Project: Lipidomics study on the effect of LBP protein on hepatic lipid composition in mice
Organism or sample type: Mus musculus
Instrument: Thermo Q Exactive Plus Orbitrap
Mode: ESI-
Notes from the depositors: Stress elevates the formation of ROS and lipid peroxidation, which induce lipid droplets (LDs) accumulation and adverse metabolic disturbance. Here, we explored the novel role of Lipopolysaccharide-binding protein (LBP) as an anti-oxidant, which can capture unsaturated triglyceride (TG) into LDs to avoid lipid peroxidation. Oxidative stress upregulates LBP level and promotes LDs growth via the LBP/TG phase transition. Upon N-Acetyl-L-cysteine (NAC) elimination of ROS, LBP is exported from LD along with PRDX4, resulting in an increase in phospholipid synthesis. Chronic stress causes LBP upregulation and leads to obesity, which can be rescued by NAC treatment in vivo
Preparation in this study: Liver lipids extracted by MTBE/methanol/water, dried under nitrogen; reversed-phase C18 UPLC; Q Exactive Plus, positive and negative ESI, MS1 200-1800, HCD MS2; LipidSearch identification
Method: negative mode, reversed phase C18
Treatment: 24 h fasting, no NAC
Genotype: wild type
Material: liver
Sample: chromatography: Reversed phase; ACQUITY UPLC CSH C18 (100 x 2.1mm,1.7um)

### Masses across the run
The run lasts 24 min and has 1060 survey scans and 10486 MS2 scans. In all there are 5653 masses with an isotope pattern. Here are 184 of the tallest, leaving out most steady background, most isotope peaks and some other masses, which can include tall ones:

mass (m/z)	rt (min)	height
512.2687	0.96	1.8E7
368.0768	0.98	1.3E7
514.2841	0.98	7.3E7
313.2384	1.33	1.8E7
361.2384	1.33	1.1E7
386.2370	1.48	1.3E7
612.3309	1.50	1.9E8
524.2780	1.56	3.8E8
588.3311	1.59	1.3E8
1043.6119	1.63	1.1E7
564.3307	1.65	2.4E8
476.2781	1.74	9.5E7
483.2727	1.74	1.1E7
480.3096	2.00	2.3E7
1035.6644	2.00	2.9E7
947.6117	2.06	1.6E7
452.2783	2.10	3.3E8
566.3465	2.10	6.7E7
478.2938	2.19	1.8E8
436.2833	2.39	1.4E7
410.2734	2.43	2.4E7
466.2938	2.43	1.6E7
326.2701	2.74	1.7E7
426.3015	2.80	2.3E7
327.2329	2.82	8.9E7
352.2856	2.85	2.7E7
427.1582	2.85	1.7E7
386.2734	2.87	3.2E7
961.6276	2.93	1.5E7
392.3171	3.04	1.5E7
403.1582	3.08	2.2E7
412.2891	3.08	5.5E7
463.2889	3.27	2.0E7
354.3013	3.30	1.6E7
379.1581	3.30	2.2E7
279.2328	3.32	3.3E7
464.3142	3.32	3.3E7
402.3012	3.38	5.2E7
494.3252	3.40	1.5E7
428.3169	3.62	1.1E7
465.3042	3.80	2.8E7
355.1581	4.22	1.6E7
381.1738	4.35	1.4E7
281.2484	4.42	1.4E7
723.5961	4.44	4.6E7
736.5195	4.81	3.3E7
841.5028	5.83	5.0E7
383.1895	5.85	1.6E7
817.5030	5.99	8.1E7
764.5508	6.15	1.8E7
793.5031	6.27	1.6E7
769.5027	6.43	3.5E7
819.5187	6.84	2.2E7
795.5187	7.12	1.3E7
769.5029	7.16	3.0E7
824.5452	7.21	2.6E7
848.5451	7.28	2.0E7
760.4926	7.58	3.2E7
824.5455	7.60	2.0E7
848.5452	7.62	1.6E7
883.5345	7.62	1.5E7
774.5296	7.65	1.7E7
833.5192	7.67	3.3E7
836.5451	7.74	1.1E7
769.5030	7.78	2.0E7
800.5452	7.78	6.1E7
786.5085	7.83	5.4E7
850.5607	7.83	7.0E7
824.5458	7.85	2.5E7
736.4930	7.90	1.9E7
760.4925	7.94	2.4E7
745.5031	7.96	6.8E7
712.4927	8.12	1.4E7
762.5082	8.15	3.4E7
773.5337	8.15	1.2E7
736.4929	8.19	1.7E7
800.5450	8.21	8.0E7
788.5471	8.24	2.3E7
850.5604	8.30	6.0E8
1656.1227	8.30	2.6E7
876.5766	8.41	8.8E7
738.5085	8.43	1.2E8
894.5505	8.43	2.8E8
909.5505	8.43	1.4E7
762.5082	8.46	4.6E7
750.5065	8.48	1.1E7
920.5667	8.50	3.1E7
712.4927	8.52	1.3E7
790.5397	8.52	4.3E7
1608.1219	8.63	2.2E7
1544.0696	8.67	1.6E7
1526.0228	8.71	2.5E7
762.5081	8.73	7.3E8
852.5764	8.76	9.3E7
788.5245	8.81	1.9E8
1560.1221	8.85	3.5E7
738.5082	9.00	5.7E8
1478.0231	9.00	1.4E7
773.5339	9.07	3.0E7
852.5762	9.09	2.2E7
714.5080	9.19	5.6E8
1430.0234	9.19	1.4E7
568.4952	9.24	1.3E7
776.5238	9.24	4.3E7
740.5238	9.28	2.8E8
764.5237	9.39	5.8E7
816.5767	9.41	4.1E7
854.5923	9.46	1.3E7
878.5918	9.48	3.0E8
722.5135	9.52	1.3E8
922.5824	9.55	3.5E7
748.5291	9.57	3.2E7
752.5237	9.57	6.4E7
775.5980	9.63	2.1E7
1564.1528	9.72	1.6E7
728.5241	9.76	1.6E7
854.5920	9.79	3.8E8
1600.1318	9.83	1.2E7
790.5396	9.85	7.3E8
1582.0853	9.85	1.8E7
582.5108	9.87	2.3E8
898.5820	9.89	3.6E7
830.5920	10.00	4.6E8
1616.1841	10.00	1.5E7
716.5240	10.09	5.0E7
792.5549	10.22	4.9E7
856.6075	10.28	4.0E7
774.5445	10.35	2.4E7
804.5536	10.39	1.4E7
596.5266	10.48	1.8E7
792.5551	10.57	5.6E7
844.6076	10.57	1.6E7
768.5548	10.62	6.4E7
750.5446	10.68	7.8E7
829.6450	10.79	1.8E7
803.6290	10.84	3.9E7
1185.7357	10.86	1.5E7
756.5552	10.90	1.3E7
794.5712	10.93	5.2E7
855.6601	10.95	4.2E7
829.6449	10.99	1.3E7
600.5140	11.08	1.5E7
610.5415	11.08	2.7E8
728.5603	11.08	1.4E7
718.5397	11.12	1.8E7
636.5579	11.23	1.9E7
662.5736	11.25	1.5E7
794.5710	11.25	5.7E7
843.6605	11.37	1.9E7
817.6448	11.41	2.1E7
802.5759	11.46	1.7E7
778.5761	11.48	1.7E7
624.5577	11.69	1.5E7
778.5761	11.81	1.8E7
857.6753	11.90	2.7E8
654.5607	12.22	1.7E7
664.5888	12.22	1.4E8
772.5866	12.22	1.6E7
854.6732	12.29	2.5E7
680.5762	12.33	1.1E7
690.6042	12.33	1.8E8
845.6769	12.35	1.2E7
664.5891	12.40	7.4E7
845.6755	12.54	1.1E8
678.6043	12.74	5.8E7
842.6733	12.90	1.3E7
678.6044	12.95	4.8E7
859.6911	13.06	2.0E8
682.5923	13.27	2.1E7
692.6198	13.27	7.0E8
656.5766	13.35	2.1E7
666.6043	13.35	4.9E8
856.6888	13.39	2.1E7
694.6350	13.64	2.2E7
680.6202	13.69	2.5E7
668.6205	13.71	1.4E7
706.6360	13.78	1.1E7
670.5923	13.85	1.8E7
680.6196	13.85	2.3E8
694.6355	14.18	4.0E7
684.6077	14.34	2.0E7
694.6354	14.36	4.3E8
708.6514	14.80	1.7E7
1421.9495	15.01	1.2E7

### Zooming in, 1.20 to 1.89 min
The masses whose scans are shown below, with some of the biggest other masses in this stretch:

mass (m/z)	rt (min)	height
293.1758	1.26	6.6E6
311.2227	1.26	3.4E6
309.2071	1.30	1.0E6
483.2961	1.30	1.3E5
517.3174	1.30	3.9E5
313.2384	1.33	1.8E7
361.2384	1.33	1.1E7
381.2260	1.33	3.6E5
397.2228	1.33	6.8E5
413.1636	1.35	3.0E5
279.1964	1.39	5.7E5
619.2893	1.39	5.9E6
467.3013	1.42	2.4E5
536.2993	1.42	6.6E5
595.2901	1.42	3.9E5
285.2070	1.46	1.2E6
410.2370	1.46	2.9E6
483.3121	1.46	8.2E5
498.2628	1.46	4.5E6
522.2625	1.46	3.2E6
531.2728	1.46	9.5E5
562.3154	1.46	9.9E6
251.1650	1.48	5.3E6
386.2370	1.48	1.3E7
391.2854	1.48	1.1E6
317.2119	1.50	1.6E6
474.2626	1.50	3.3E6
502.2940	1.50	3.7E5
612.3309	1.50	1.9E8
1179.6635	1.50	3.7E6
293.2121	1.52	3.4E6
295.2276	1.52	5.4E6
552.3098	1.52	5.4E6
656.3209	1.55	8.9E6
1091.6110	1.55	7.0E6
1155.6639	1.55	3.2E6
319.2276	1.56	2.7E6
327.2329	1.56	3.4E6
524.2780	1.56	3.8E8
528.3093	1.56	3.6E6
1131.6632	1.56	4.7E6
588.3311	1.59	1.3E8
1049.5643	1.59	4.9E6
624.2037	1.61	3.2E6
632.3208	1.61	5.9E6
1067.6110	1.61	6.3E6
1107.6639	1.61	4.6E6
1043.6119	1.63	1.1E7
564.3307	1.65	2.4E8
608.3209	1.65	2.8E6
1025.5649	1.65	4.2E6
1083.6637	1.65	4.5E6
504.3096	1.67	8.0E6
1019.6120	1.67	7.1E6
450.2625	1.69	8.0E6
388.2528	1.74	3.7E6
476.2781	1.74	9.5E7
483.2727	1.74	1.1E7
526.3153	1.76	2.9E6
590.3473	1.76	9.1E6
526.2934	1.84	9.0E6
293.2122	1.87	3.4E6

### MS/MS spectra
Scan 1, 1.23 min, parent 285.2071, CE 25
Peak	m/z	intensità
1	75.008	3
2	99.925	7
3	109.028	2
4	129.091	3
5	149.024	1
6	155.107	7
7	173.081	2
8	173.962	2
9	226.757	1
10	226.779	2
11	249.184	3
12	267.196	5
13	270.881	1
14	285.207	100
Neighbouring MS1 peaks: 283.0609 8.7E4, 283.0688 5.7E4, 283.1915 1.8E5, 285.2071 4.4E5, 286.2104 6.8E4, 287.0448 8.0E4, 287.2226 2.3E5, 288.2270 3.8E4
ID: C16H29O4-; most likely C16H30O4 as [M-H]-. No structure assigned.

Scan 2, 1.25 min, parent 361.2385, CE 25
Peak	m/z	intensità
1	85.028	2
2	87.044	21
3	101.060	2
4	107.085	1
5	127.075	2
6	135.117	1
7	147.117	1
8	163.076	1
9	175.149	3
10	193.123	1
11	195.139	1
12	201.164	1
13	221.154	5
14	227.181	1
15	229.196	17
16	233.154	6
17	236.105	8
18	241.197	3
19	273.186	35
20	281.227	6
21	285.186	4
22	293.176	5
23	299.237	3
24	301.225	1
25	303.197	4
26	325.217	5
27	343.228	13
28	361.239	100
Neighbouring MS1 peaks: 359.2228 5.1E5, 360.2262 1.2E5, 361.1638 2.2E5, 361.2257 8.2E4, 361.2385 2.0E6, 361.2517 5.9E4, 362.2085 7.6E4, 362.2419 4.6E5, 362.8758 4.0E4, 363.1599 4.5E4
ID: C22H33O4-; most likely C22H34O4 as [M-H]-. No structure assigned. Likely class: Fatty Acyls.
Peaks:
  361.239 = C22H33O4- precursor
  343.228 = C22H31O3- (loss of H2O)
  325.217 = C22H29O2- (loss of 2 H2O)
  303.197 = C19H27O3- (loss of C3H6O)
  299.237 = C21H31O- (loss of CH2O3)
  293.176 = C17H25O4- (loss of C5H8)
  285.186 = C19H25O2- (loss of C3H8O2)
  281.227 = C21H29- (loss of CH4O4)
  273.186 = C18H25O2- (loss of C4H8O2)
  241.197 = C18H25- (loss of C4H8O4)
  236.105 = C13H16O4-•
  233.154 = C15H21O2- (loss of C7H12O2)
  229.196 = C17H25- (loss of C5H8O4)
  221.154 = C14H21O2- (loss of C8H12O2)
  193.123 = C12H17O2- (loss of C10H16O2)
  175.149 = C13H19- (loss of C9H14O4)
  127.075 = C7H11O2-
  101.060 = C5H9O2-

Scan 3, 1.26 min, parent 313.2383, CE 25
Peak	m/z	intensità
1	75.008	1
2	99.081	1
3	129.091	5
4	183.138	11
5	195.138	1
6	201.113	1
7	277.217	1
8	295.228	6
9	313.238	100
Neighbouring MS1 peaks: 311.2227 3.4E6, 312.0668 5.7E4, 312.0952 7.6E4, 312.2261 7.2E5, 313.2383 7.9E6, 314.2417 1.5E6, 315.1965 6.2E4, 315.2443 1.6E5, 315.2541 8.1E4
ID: Lipid FA 18:1;O2 (C18H34O4, [M-H]-), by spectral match. The places of the oxygens and of any double bond are not determined. Belongs to fatty acid.
Peaks:
  313.238 = C18H33O4- precursor
  295.228 = C18H31O3- (loss of H2O)
  277.217 = C18H29O2- (loss of 2 H2O)
  195.138 = C12H19O2- (loss of C6H14O2)
  183.138 = C11H19O2- (loss of C7H14O2)
  129.091 = C7H13O2- (loss of C11H20O2)
  99.081 = C6H11O-

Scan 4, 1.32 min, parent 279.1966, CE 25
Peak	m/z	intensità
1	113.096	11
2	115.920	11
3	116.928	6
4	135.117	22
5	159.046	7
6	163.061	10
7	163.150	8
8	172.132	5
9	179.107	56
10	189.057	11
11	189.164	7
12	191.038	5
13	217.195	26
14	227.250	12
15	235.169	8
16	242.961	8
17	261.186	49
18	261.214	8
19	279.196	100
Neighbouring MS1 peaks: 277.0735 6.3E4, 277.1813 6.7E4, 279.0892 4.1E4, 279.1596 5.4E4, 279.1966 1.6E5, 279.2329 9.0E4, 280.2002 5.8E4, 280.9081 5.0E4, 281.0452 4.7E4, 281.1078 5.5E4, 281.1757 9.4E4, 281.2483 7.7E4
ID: A weak lead: FA 17:3;O, C17H28O3, [M-H]-. The spectrum may be mixed.
Peaks:
  279.196 = C17H27O3- precursor
  261.186 = C17H25O2- (loss of H2O)
  217.195 = C16H25- (loss of CH2O3)
  189.164 = C14H21- (loss of C3H6O3)
  179.107 = C11H15O2- (loss of C6H12O)
  163.150 = C12H19- (loss of C5H8O3)
  135.117 = C10H15- (loss of C7H12O3)
  113.096 = C7H13O- (loss of C10H14O2)

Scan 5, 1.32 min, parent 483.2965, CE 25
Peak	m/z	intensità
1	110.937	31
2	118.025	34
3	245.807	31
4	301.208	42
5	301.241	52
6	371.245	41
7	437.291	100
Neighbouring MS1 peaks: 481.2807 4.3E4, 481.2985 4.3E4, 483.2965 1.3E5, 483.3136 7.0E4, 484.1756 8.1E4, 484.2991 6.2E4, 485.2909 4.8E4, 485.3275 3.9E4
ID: Ion formula probably C26H43O8-.

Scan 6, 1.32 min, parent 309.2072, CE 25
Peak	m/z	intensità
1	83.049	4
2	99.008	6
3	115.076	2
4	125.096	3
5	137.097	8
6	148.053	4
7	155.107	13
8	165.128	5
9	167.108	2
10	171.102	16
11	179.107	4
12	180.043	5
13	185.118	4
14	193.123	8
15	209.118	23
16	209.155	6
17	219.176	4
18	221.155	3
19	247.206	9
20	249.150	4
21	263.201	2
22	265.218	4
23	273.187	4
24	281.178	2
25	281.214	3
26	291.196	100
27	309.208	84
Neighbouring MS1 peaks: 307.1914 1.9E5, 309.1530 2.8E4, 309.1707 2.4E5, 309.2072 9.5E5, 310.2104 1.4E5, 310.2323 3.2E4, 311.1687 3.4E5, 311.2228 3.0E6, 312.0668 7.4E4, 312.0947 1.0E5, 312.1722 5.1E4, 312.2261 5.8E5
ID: The ion is C18H29O4-. Likely class: Fatty Acyls.
Peaks:
  309.208 = C18H29O4- precursor
  291.196 = C18H27O3- (loss of H2O)
  265.218 = C17H29O2- (loss of CO2)
  247.206 = C17H27O- (loss of CH2O3)
  219.176 = C15H23O- (loss of C3H6O3)
  209.155 = C13H21O2- (loss of C5H8O2)
  209.118 = C12H17O3- (loss of C6H12O)
  193.123 = C12H17O2- (loss of C6H12O2)
  171.102 = C9H15O3- (loss of C9H14O)
  165.128 = C11H17O- (loss of C7H12O3)
  155.107 = C9H15O2- (loss of C9H14O2)
  137.097 = C9H13O- (loss of C9H16O3)
  99.008 = C4H3O3-

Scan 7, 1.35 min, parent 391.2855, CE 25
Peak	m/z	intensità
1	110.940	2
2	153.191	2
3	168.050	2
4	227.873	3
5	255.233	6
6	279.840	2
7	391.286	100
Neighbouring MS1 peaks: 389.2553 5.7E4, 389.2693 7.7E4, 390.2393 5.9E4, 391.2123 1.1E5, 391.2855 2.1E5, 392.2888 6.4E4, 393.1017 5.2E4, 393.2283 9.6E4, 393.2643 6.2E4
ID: Ion formula probably C24H39O4-.

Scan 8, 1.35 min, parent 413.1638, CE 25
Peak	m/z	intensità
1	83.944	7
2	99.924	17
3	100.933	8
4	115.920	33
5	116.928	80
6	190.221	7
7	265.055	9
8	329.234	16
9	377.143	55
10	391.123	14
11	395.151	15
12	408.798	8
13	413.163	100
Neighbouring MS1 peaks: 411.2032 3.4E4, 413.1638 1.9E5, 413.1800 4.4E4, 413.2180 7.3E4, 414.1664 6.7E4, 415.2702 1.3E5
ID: Mass differences fit H2O to 395.151, 2 H2O to 377.143.

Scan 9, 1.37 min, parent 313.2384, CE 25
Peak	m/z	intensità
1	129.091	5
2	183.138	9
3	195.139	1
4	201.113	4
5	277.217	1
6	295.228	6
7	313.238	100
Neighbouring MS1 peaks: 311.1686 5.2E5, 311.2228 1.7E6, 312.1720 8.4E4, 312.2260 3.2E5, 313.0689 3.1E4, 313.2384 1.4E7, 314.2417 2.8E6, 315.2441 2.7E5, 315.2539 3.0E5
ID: [M-H]- of FA 18:1;O2, C18H34O4; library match, given at the level the spectrum supports.
Peaks:
  313.238 = C18H33O4- precursor
  295.228 = C18H31O3- (loss of H2O)
  277.217 = C18H29O2- (loss of 2 H2O)
  201.113 = C10H17O4- (loss of C8H16)
  195.139 = C12H19O2- (loss of C6H14O2)
  183.138 = C11H19O2- (loss of C7H14O2)
  129.091 = C7H13O2- (loss of C11H20O2)

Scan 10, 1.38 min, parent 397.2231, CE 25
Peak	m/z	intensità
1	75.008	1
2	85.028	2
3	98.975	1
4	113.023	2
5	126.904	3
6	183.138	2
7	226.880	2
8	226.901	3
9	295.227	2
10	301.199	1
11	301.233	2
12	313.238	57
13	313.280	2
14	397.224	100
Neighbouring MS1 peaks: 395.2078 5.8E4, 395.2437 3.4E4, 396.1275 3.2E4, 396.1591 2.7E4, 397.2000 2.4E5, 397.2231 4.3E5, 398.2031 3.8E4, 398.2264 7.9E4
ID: Tentative formulas, best first: C21H33O7- 0.86.

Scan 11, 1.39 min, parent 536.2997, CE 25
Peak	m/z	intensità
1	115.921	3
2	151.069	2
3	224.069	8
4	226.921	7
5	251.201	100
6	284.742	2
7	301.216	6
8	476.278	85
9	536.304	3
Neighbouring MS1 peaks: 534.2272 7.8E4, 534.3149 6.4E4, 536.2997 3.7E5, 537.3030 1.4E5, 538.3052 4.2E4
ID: Level 3: LPC 16:2 | C24H46NO7P | [M+HCOO]-.
Peaks:
  536.304 = C25H47NO9P- precursor
  476.278 = C23H43NO7P- (loss of C2H4O2)
  251.201 = C16H27O2-
  224.069 = C7H15NO5P-

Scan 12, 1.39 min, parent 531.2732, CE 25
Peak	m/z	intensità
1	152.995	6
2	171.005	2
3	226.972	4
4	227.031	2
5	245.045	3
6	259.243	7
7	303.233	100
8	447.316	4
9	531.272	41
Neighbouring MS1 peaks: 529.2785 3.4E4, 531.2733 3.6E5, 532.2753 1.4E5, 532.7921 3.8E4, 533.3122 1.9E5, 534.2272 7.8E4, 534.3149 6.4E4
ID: Fragments are those of a lysophosphatidylglycerol. Mass fits LPG 20:4, C26H45O9P, as [M-H]-.
Peaks:
  531.272 = C26H44O9P- precursor
  303.233 = C20H31O2-
  259.243 = C19H31-

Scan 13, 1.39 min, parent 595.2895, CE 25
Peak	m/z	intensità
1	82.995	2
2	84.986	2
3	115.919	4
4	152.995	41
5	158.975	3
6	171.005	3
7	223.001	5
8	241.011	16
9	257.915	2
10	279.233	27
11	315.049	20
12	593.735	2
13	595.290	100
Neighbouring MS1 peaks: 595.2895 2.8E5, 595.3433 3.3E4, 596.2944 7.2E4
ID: LPI 18:2, C27H49O12P, [M-H]-; lysophosphatidylinositol by its class-specific fragments. The chain is known only by its carbons and double bonds.
Peaks:
  595.290 = C27H48O12P- precursor
  315.049 = C9H16O10P-
  279.233 = C18H31O2-
  241.011 = C6H10O8P-
  223.001 = C6H8O7P-
  171.005 = C3H8O6P-
  152.995 = C3H6O5P-

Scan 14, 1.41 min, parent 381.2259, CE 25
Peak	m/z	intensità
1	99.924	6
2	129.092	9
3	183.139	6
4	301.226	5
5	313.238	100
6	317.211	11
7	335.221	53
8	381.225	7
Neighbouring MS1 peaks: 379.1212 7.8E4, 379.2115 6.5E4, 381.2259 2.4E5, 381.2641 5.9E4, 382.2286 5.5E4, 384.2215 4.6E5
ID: Elutes with scan 3, and the two masses fit one molecule, C18H34O4, as [M-H]- there and [M-H+HCOONa]- here. So this ion is probably C19H34NaO6-.
Peaks:
  381.225 = C19H34NaO6- precursor
  335.221 = C18H32NaO4- (loss of CH2O2)
  313.238 = C18H33O4- (loss of CHNaO2)
  183.139 = C11H19O2- (loss of C8H15NaO4)
  129.092 = C7H13O2-

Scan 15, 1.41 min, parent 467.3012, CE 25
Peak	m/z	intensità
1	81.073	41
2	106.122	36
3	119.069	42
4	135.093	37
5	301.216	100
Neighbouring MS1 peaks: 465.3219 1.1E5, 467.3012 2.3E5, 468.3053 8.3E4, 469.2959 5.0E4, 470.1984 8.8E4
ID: The ion is C26H43O7-.

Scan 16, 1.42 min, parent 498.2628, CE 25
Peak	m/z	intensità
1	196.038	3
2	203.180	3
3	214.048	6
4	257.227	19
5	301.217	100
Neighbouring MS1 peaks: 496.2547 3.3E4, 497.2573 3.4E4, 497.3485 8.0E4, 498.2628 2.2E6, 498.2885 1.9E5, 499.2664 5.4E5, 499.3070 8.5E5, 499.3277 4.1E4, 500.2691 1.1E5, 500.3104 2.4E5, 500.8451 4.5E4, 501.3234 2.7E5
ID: lysophosphatidylethanolamine; LPE 20:5; C25H42NO7P; [M-H]-.
Peaks:
  301.217 = C20H29O2- (loss of C5H12NO5P)
  257.227 = C19H29-
  214.048 = C5H13NO6P-

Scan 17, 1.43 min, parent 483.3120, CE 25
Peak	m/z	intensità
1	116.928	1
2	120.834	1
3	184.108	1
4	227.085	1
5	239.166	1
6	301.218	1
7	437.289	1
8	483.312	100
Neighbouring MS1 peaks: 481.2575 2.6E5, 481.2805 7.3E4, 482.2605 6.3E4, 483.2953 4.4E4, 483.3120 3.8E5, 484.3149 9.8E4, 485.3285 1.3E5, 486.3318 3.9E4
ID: Ion formula probably C30H43O5-.

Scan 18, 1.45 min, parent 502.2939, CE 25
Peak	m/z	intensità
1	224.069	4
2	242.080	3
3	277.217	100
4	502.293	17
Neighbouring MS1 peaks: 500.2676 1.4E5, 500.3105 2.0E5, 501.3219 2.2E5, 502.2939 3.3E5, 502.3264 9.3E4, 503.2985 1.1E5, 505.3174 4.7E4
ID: C25H45NO7P-; most likely C25H46NO7P as [M-H]-. No structure assigned. Likely class: Glycerophospholipids.
Ranked candidates for C25H46NO7P [M-H]-:
  CCC=CCC=CCC=CCCCCCCCC(=O)OCC(O)COP(=O)(O)OCCN(C)C (0.43)
  none of these (0.57)
Peaks:
  502.293 = C25H45NO7P- precursor
  277.217 = C18H29O2-

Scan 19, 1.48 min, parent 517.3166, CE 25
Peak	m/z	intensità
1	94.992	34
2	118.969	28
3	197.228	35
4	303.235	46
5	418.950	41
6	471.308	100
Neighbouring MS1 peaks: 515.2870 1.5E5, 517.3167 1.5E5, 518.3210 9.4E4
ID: Ion formula probably C30H45O7-. A better scan would help confirm this.

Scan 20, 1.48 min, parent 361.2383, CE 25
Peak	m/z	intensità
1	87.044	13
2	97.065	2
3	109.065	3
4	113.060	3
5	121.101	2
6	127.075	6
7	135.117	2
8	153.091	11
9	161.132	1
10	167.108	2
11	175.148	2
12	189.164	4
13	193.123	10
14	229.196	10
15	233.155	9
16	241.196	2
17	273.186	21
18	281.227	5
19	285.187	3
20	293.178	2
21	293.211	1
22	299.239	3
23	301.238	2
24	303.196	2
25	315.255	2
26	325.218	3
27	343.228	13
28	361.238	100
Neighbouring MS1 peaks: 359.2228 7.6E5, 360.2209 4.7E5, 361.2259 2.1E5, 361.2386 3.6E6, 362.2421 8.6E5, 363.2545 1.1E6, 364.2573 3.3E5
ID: C22H33O4-; most likely C22H34O4 as [M-H]-. No structure assigned. Likely class: Fatty Acyls.
Peaks:
  361.238 = C22H33O4- precursor
  343.228 = C22H31O3- (loss of H2O)
  303.196 = C19H27O3- (loss of C3H6O)
  285.187 = C19H25O2- (loss of C3H8O2)
  281.227 = C21H29- (loss of CH4O4)
  273.186 = C18H25O2- (loss of C4H8O2)
  241.196 = C18H25- (loss of C4H8O4)
  233.155 = C15H21O2- (loss of C7H12O2)
  229.196 = C17H25- (loss of C5H8O4)
  193.123 = C12H17O2- (loss of C10H16O2)
  189.164 = C14H21- (loss of C8H12O4)
  175.148 = C13H19- (loss of C9H14O4)
  167.108 = C10H15O2- (loss of C12H18O2)
  153.091 = C9H13O2-
  135.117 = C10H15-
  127.075 = C7H11O2-
  121.101 = C9H13-
  113.060 = C6H9O2-
  109.065 = C7H9O-

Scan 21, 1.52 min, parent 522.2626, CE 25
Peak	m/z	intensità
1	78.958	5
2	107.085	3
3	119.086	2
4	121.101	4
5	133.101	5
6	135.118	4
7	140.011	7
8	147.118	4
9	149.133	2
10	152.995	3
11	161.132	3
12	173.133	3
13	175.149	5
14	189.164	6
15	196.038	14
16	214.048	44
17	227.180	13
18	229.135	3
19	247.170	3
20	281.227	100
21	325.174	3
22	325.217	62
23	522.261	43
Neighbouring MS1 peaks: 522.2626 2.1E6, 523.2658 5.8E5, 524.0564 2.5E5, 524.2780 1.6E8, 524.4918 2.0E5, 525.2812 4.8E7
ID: A weak lead: LPE 22:7, C27H42NO7P, [M-H]-.
Peaks:
  522.261 = C27H41NO7P- precursor
  325.217 = C22H29O2- (loss of C5H12NO5P)
  281.227 = C21H29-
  227.180 = C17H23-
  214.048 = C5H13NO6P-
  196.038 = C5H11NO5P-
  189.164 = C14H21-
  175.149 = C13H19-
  133.101 = C10H13-
  121.101 = C9H13-
  78.958 = O3P-

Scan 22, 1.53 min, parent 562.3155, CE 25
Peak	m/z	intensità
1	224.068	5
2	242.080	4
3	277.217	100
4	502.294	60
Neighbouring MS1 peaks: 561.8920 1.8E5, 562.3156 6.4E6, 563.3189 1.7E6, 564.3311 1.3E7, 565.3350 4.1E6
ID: C27H49NO9P-; most likely C26H48NO7P as [M+HCOO]-. No structure assigned. Likely class: Glycerophospholipids.
Peaks:
  502.294 = C25H45NO7P- (loss of C2H4O2)
  277.217 = C18H29O2-
  224.068 = C7H15NO5P-

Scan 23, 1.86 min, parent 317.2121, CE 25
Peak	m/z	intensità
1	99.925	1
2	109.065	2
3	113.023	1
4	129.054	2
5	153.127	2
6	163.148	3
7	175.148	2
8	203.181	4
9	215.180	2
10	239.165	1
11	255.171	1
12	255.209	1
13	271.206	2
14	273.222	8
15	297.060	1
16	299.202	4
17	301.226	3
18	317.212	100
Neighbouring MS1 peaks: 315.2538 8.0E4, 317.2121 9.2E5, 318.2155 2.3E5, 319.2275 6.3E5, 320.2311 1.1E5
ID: The ion is C20H29O3-.
Peaks:
  317.212 = C20H29O3- precursor
  299.202 = C20H27O2- (loss of H2O)
  273.222 = C19H29O- (loss of CO2)
  271.206 = C19H27O- (loss of CH2O2)
  239.165 = C14H23O3- (loss of C6H6)
  215.180 = C16H23- (loss of C4H6O3)
  203.181 = C15H23- (loss of C5H6O3)
  163.148 = C12H19- (loss of C8H10O3)
  109.065 = C7H9O-

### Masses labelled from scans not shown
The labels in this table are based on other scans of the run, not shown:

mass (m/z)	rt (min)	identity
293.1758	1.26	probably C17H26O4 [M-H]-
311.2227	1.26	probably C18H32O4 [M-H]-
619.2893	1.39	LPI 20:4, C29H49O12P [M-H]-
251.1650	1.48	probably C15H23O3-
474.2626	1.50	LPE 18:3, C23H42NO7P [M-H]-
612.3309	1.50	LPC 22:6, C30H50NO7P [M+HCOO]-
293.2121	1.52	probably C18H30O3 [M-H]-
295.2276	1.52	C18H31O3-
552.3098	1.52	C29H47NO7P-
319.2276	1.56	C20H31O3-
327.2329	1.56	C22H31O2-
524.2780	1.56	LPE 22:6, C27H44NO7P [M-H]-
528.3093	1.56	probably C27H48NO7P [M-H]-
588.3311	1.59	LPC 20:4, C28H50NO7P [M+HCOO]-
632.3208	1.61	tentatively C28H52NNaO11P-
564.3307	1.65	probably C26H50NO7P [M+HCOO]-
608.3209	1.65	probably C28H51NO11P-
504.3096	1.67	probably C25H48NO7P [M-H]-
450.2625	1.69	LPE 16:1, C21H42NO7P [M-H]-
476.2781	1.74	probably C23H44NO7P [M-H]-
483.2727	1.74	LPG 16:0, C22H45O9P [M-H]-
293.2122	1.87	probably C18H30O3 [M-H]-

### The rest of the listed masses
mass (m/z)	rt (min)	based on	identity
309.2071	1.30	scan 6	C18H29O4-
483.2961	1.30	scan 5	tentatively C26H43O8-
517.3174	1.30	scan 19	tentatively C30H45O7-
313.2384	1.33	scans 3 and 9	putatively FA 18:1;O2, C18H34O4 [M-H]-
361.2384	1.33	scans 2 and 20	probably C22H34O4 [M-H]-
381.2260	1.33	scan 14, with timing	probably [M-H+HCOONa]- of the molecule that gives 313.2384 (putatively FA 18:1;O2)
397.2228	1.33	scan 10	no label
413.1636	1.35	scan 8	no label
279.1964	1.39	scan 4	tentatively FA 17:3;O, C17H28O3 [M-H]- (the spectrum may be mixed)
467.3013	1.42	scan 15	probably C26H43O7-
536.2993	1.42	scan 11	LPC 16:2, C24H46NO7P [M+HCOO]-
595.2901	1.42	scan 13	LPI 18:2, C27H49O12P [M-H]-
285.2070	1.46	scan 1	probably C16H30O4 [M-H]-
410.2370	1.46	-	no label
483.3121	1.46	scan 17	tentatively C30H43O5-
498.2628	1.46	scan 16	LPE 20:5, C25H42NO7P [M-H]-
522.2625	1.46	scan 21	tentatively LPE 22:7, C27H42NO7P [M-H]-
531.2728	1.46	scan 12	LPG 20:4, C26H45O9P [M-H]-
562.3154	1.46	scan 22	probably C26H48NO7P [M+HCOO]-
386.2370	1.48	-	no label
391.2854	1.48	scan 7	tentatively C24H39O4-
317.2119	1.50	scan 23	C20H29O3-
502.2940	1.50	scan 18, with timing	C25H45NO7P-, probably an in-source fragment of the molecule that gives 562.3154 (C26H48NO7P)
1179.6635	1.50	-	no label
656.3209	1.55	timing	probably [M+HCOO+HCOONa]- of the molecule that gives 588.3311 (LPC 20:4)
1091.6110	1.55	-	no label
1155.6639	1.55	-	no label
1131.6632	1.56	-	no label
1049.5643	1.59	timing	probably [2M-H]- of the molecule that gives 524.2780 (LPE 22:6)
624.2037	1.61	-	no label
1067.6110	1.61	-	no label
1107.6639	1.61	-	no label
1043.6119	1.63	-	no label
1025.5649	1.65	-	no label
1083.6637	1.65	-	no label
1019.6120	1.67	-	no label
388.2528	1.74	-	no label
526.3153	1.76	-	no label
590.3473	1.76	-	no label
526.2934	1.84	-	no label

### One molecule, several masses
- At 1.33 min, 2 masses probably come from one molecule, putatively FA 18:1;O2 (C18H34O4): 313.2384 [M-H]- and 381.2260 [M-H+HCOONa]-.
- At 1.46 min, 2 masses probably come from one molecule, C26H48NO7P: 562.3154 [M+HCOO]- and 502.2940 fragment.
- At 1.56 min, 2 masses probably come from one molecule, LPE 22:6 (C27H44NO7P): 524.2780 [M-H]- and 1049.5643 [2M-H]-.
- At 1.59 min, 2 masses probably come from one molecule, LPC 20:4 (C28H50NO7P): 588.3311 [M+HCOO]- and 656.3209 [M+HCOO+HCOONa]-.